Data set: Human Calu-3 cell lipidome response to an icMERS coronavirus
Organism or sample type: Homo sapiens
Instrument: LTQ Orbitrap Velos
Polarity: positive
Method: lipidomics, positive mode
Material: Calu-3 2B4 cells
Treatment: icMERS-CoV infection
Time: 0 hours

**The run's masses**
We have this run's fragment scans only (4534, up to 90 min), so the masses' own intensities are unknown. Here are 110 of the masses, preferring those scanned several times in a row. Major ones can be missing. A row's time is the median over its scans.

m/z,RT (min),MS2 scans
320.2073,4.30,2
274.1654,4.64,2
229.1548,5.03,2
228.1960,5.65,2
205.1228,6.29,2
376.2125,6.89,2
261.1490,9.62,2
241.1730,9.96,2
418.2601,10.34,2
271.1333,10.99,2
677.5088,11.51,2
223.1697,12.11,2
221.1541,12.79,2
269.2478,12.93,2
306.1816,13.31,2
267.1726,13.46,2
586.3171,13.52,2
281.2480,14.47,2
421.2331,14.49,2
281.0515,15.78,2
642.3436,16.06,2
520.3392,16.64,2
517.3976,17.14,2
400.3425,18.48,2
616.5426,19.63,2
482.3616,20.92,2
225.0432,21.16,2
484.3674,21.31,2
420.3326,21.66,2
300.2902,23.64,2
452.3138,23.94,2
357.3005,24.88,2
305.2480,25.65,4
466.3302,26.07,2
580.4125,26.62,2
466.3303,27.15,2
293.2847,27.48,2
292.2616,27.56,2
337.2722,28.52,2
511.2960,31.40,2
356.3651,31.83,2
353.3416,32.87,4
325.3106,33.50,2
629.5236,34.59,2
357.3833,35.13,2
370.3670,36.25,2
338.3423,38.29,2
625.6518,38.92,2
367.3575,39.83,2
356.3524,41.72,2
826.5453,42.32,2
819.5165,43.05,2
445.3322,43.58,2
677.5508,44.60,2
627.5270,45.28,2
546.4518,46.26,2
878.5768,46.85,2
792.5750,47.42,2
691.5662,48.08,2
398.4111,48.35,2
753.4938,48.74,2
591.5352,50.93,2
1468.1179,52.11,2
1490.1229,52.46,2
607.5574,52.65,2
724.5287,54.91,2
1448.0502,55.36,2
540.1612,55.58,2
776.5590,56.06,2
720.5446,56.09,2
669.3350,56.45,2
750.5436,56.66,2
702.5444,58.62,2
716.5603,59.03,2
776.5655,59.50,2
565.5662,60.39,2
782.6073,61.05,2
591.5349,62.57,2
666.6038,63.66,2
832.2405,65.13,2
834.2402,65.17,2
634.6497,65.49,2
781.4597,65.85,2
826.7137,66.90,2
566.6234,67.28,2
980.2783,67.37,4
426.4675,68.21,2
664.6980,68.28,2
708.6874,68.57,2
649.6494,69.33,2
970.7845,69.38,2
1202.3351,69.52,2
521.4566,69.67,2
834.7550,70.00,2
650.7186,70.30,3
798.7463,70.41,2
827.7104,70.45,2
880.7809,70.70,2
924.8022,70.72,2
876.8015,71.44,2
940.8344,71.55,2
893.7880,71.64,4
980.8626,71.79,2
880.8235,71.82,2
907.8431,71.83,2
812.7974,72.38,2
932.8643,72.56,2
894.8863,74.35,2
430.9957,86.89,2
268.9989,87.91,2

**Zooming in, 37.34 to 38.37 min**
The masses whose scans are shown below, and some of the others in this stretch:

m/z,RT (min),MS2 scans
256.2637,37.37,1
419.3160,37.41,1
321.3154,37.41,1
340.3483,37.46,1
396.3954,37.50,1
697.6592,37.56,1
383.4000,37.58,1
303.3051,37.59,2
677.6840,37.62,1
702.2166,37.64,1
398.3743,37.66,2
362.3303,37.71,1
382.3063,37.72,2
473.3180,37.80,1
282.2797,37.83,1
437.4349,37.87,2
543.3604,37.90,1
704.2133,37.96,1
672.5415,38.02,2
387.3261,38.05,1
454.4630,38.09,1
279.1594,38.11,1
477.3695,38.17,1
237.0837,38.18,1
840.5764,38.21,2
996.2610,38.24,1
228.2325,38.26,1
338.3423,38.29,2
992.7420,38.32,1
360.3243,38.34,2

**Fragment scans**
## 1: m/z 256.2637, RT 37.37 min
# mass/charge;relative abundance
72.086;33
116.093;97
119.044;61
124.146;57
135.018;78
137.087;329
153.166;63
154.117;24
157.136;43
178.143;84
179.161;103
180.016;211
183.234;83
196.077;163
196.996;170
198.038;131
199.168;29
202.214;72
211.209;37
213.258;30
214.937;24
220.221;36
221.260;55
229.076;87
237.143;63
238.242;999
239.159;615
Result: Tentative composition C16H34NO+. Much of the strong signal is not assigned to this ion.

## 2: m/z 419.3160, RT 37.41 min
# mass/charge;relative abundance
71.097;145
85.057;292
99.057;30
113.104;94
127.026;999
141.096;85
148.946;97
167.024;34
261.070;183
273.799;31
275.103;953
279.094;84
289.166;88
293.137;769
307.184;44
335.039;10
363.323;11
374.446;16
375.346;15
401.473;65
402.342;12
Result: The ion is C26H43O4+. A better scan would help confirm this. Much of the strong signal is not assigned to this ion.

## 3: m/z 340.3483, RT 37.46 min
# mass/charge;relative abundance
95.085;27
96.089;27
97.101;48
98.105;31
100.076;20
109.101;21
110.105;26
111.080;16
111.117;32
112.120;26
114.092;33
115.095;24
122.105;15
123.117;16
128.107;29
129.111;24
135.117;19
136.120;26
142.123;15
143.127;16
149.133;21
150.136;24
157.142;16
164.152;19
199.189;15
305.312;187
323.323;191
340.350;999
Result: Mass differences fit NH3 to 323.323, H2O + NH3 to 305.312. Low-mass fragments fit 135.117 C10H15+, 128.107 C7H14NO+, 123.117 C9H15+, 114.092 C6H12NO+, 111.117 C8H15+, 111.080 C7H11O+, 109.101 C8H13+, 100.076 C5H10NO+, 97.101 C7H13+, 95.085 C7H11+. No formula scored well. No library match.

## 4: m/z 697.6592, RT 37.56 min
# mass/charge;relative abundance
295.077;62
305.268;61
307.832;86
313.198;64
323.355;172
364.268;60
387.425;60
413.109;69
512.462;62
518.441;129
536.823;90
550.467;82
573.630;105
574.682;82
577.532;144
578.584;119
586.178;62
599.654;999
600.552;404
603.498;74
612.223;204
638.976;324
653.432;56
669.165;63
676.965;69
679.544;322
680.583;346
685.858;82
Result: Tentative composition C44H86N2NaO2+. This ion alone may not settle the call.

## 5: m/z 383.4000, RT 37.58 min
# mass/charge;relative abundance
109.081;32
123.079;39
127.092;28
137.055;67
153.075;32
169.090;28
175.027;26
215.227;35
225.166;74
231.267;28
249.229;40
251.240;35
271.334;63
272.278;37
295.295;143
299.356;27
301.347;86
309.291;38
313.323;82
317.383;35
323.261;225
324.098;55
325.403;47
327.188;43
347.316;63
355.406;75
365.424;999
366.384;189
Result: Tentative composition C24H51N2O+. A better scan would help confirm this.

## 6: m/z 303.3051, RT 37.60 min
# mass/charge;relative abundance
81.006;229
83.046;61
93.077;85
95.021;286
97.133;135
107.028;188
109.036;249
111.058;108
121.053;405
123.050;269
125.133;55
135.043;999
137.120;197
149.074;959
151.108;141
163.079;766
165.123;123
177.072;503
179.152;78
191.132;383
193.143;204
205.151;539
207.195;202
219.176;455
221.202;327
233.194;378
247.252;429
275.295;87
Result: The ion is C22H39+. A better scan would help confirm this. Much of the strong signal is not assigned to this ion.

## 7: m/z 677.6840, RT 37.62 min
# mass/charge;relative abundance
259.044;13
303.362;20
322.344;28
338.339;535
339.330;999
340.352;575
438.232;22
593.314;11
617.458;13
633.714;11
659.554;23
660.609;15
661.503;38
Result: The ion is C44H87N2O2+. The selected precursor is its M+2 isotope peak.

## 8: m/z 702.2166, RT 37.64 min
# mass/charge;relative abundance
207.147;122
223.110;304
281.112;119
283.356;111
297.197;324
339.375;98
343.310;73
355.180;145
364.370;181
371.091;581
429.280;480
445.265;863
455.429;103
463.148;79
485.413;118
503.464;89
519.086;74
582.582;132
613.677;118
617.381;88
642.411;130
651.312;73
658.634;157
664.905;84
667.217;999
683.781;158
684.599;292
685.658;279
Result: Reads as siloxane background ion. A better scan would help confirm this. Estimated probability 0.87.

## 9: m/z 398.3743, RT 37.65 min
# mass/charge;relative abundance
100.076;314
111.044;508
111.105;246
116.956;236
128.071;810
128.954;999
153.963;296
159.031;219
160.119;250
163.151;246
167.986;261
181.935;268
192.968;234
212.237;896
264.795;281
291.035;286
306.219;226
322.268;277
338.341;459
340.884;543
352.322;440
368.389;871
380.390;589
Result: Low-mass fragments fit 128.071 C6H10NO2+, 111.044 C6H7O2+, 100.076 C5H10NO+. No formula scored well. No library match.

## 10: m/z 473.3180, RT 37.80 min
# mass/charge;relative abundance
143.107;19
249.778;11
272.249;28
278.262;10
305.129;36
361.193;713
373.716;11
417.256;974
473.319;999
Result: Ion C29H46O3P+, likely [M+H]+ of C29H45O3P; structure open. Estimated probability 0.70.
Peak assignments: 473.319 = C29H46O3P+ (precursor) | 417.256 = C25H38O3P+ | 361.193 = C21H30O3P+

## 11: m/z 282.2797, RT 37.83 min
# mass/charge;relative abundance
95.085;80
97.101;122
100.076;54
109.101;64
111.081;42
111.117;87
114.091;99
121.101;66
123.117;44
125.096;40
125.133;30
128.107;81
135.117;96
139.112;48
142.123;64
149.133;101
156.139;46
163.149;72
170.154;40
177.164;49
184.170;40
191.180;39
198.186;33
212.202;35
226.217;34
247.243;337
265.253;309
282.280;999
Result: A weak lead: FA 18:1 amide, C18H35NO, [M+H]+. Estimated probability 0.61.
Peak assignments: 282.280 = C18H36NO+ (precursor) | 265.253 = C18H33O+ | 247.243 = C18H31+ | 226.217 = C14H28NO+ | 212.202 = C13H26NO+ | 198.186 = C12H24NO+ | 184.170 = C11H22NO+ | 170.154 = C10H20NO+ | 156.139 = C9H18NO+ | 149.133 = C11H17+ | 142.123 = C8H16NO+ | 139.112 = C9H15O+ | 135.117 = C10H15+ | 128.107 = C7H14NO+ | 125.133 = C9H17+ | 125.096 = C8H13O+ | 123.117 = C9H15+ | 121.101 = C9H13+ | 114.091 = C6H12NO+ | 111.117 = C8H15+ | 111.081 = C7H11O+ | 109.101 = C8H13+ | 100.076 = C5H10NO+ | 97.101 = C7H13+ | 95.085 = C7H11+

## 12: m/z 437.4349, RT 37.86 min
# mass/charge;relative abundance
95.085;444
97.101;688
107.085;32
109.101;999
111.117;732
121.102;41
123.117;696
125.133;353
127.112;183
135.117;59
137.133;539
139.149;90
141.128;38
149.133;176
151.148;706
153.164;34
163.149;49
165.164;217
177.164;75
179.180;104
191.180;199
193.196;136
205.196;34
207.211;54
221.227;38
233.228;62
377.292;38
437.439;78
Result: The ion is C29H57O2+. Estimated probability 0.96.
Peak assignments: 437.439 = C29H57O2+ (precursor) | 233.228 = C17H29+ | 207.211 = C15H27+ | 193.196 = C14H25+ | 191.180 = C14H23+ | 179.180 = C13H23+ | 177.164 = C13H21+ | 165.164 = C12H21+ | 163.149 = C12H19+ | 151.148 = C11H19+ | 149.133 = C11H17+ | 139.149 = C10H19+ | 137.133 = C10H17+ | 135.117 = C10H15+ | 127.112 = C8H15O+ | 125.133 = C9H17+ | 123.117 = C9H15+ | 121.102 = C9H13+ | 111.117 = C8H15+ | 109.101 = C8H13+ | 97.101 = C7H13+ | 95.085 = C7H11+

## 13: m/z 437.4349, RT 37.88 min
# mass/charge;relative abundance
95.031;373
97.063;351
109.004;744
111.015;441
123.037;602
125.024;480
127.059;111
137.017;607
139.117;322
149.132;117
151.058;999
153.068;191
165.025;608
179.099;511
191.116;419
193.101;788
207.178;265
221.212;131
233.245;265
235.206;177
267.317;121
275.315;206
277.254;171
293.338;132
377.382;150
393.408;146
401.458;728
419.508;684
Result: The ion is C29H57O2+. A better scan would help confirm this. Much of the strong signal is not assigned to this ion.

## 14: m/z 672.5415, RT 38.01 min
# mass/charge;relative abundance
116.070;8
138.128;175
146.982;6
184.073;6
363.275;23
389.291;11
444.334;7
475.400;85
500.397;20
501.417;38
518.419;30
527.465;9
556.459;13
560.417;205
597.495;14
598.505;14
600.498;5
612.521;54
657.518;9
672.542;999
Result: Mass differences fit C2H4O2 to 612.521. Ranked ion formulas (unconfirmed): C38H74NO8+, score 0.85. Top candidate: [M+H]+ of C38H73NO8. Under C38H74NO8+: fragments: 612.521 C36H70NO6+, 598.505 C35H68NO6+, 560.417 C30H58NO8+, 556.459 C32H62NO6+, 501.417 C29H57O6+, 500.397 C28H54NO6+, 475.400 C27H55O6+, 389.291 C21H41O6+, 363.275 C19H39O6+, 138.128 C9H16N+, 116.070 C5H10NO2+. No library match.

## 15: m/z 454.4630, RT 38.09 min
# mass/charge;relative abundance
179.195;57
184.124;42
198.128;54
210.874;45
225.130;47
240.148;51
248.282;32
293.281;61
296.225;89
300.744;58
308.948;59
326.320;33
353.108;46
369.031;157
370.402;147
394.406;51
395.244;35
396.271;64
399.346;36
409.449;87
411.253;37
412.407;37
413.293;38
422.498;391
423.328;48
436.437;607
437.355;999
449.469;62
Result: Tentative composition C29H60NO2+. A better scan would help confirm this. Much of the strong signal is not assigned to this ion.

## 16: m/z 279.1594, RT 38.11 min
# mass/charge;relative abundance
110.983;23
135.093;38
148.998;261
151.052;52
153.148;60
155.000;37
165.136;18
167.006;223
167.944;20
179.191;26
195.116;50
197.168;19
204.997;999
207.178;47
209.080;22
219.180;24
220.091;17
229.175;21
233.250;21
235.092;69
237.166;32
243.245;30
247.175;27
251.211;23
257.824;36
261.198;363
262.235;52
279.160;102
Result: The ion is C16H23O4+. A better scan would help confirm this. Much of the strong signal is not assigned to this ion.

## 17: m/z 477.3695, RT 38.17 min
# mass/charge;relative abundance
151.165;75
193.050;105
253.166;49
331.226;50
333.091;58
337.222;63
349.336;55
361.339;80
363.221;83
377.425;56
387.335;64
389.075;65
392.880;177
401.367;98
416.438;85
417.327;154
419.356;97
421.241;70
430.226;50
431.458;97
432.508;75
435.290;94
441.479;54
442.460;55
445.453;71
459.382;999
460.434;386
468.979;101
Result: Tentative composition C28H49N2O4+. A better scan would help confirm this. Much of the strong signal is not assigned to this ion.

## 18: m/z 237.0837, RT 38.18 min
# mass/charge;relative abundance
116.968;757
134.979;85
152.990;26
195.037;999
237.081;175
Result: Reads as inorganic or metal-containing ion. Estimated probability 0.93.

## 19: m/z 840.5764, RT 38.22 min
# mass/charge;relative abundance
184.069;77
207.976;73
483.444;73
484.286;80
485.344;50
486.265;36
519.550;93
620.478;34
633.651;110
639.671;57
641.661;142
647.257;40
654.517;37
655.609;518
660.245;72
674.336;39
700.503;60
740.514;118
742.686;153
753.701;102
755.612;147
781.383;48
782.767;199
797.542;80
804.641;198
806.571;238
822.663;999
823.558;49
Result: Tentative composition C46H83NO10P+. Much of the strong signal is not assigned to this ion.

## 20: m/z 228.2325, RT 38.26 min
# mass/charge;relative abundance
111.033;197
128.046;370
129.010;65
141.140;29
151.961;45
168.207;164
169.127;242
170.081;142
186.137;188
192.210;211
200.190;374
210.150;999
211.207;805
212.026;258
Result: Tentative composition C14H30NO+. Much of the strong signal is not assigned to this ion.

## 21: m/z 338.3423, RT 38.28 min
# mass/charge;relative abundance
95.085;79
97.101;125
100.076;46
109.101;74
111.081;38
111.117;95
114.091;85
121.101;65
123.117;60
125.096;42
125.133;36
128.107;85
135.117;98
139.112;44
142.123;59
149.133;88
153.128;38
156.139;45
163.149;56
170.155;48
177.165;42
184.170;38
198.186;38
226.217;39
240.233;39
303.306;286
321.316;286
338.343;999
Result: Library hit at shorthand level: FA 22:1 amide | C22H43NO | [M+H]+.
Peak assignments: 338.343 = C22H44NO+ (precursor) | 321.316 = C22H41O+ | 303.306 = C22H39+ | 240.233 = C15H30NO+ | 226.217 = C14H28NO+ | 198.186 = C12H24NO+ | 184.170 = C11H22NO+ | 177.165 = C13H21+ | 170.155 = C10H20NO+ | 163.149 = C12H19+ | 156.139 = C9H18NO+ | 153.128 = C10H17O+ | 149.133 = C11H17+ | 142.123 = C8H16NO+ | 139.112 = C9H15O+ | 135.117 = C10H15+ | 128.107 = C7H14NO+ | 125.133 = C9H17+ | 123.117 = C9H15+ | 121.101 = C9H13+ | 114.091 = C6H12NO+ | 111.117 = C8H15+ | 109.101 = C8H13+ | 97.101 = C7H13+

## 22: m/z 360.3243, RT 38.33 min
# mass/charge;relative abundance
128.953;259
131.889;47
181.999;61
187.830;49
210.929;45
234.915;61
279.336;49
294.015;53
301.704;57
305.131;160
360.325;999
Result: Comes out with scan 21, and together they fit one molecule, C22H43NO, as [M+H]+ there and [M+Na]+ here. That would make the ion C22H43NNaO+.

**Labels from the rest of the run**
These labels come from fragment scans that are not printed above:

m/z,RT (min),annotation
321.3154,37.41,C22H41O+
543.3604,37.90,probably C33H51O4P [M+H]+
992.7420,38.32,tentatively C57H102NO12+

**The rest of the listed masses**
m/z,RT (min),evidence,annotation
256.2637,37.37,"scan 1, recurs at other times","tentatively C16H34NO+ (the spectrum may be mixed) (perhaps background, or a peak's tail)"
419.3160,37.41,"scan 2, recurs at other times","probably C26H43O4+ (the spectrum may be mixed) (perhaps background, or a peak's tail)"
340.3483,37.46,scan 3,no label
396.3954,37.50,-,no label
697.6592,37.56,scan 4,tentatively C44H86N2NaO2+
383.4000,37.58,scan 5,tentatively C24H51N2O+
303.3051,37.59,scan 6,probably C22H39+ (the spectrum may be mixed)
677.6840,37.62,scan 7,perhaps an isotope peak of C44H87N2O2+
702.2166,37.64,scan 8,probably a siloxane background ion
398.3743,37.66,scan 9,no label
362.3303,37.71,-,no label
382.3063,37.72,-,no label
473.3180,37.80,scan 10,probably C29H45O3P [M+H]+
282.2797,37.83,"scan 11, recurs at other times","tentatively FA 18:1 amide, C18H35NO [M+H]+, usually a lab contaminant (perhaps background, or a peak's tail)"
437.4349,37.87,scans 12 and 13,C29H57O2+
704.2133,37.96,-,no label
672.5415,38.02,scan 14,no label
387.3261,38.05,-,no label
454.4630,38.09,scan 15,tentatively C29H60NO2+ (the spectrum may be mixed)
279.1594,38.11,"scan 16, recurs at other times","probably C16H23O4+ (the spectrum may be mixed) (perhaps background, or a peak's tail)"
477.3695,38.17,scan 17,tentatively C28H49N2O4+ (the spectrum may be mixed)
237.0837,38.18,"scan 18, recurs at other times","probably an inorganic or metal-containing ion (perhaps background, or a peak's tail)"
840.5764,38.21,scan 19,tentatively C46H83NO10P+ (the spectrum may be mixed)
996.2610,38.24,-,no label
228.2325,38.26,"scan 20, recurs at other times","tentatively C14H30NO+ (the spectrum may be mixed) (perhaps background, or a peak's tail)"
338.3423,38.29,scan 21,"putatively FA 22:1 amide, C22H43NO [M+H]+, usually a lab contaminant"
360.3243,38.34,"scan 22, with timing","probably [M+Na]+ of the molecule that gives 338.3423 (putatively FA 22:1 amide), usually a lab contaminant"

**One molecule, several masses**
- At 38.29 min, 2 masses probably come from one molecule, putatively FA 22:1 amide (C22H43NO), usually a lab contaminant: 338.3423 [M+H]+ and 360.3243 [M+Na]+.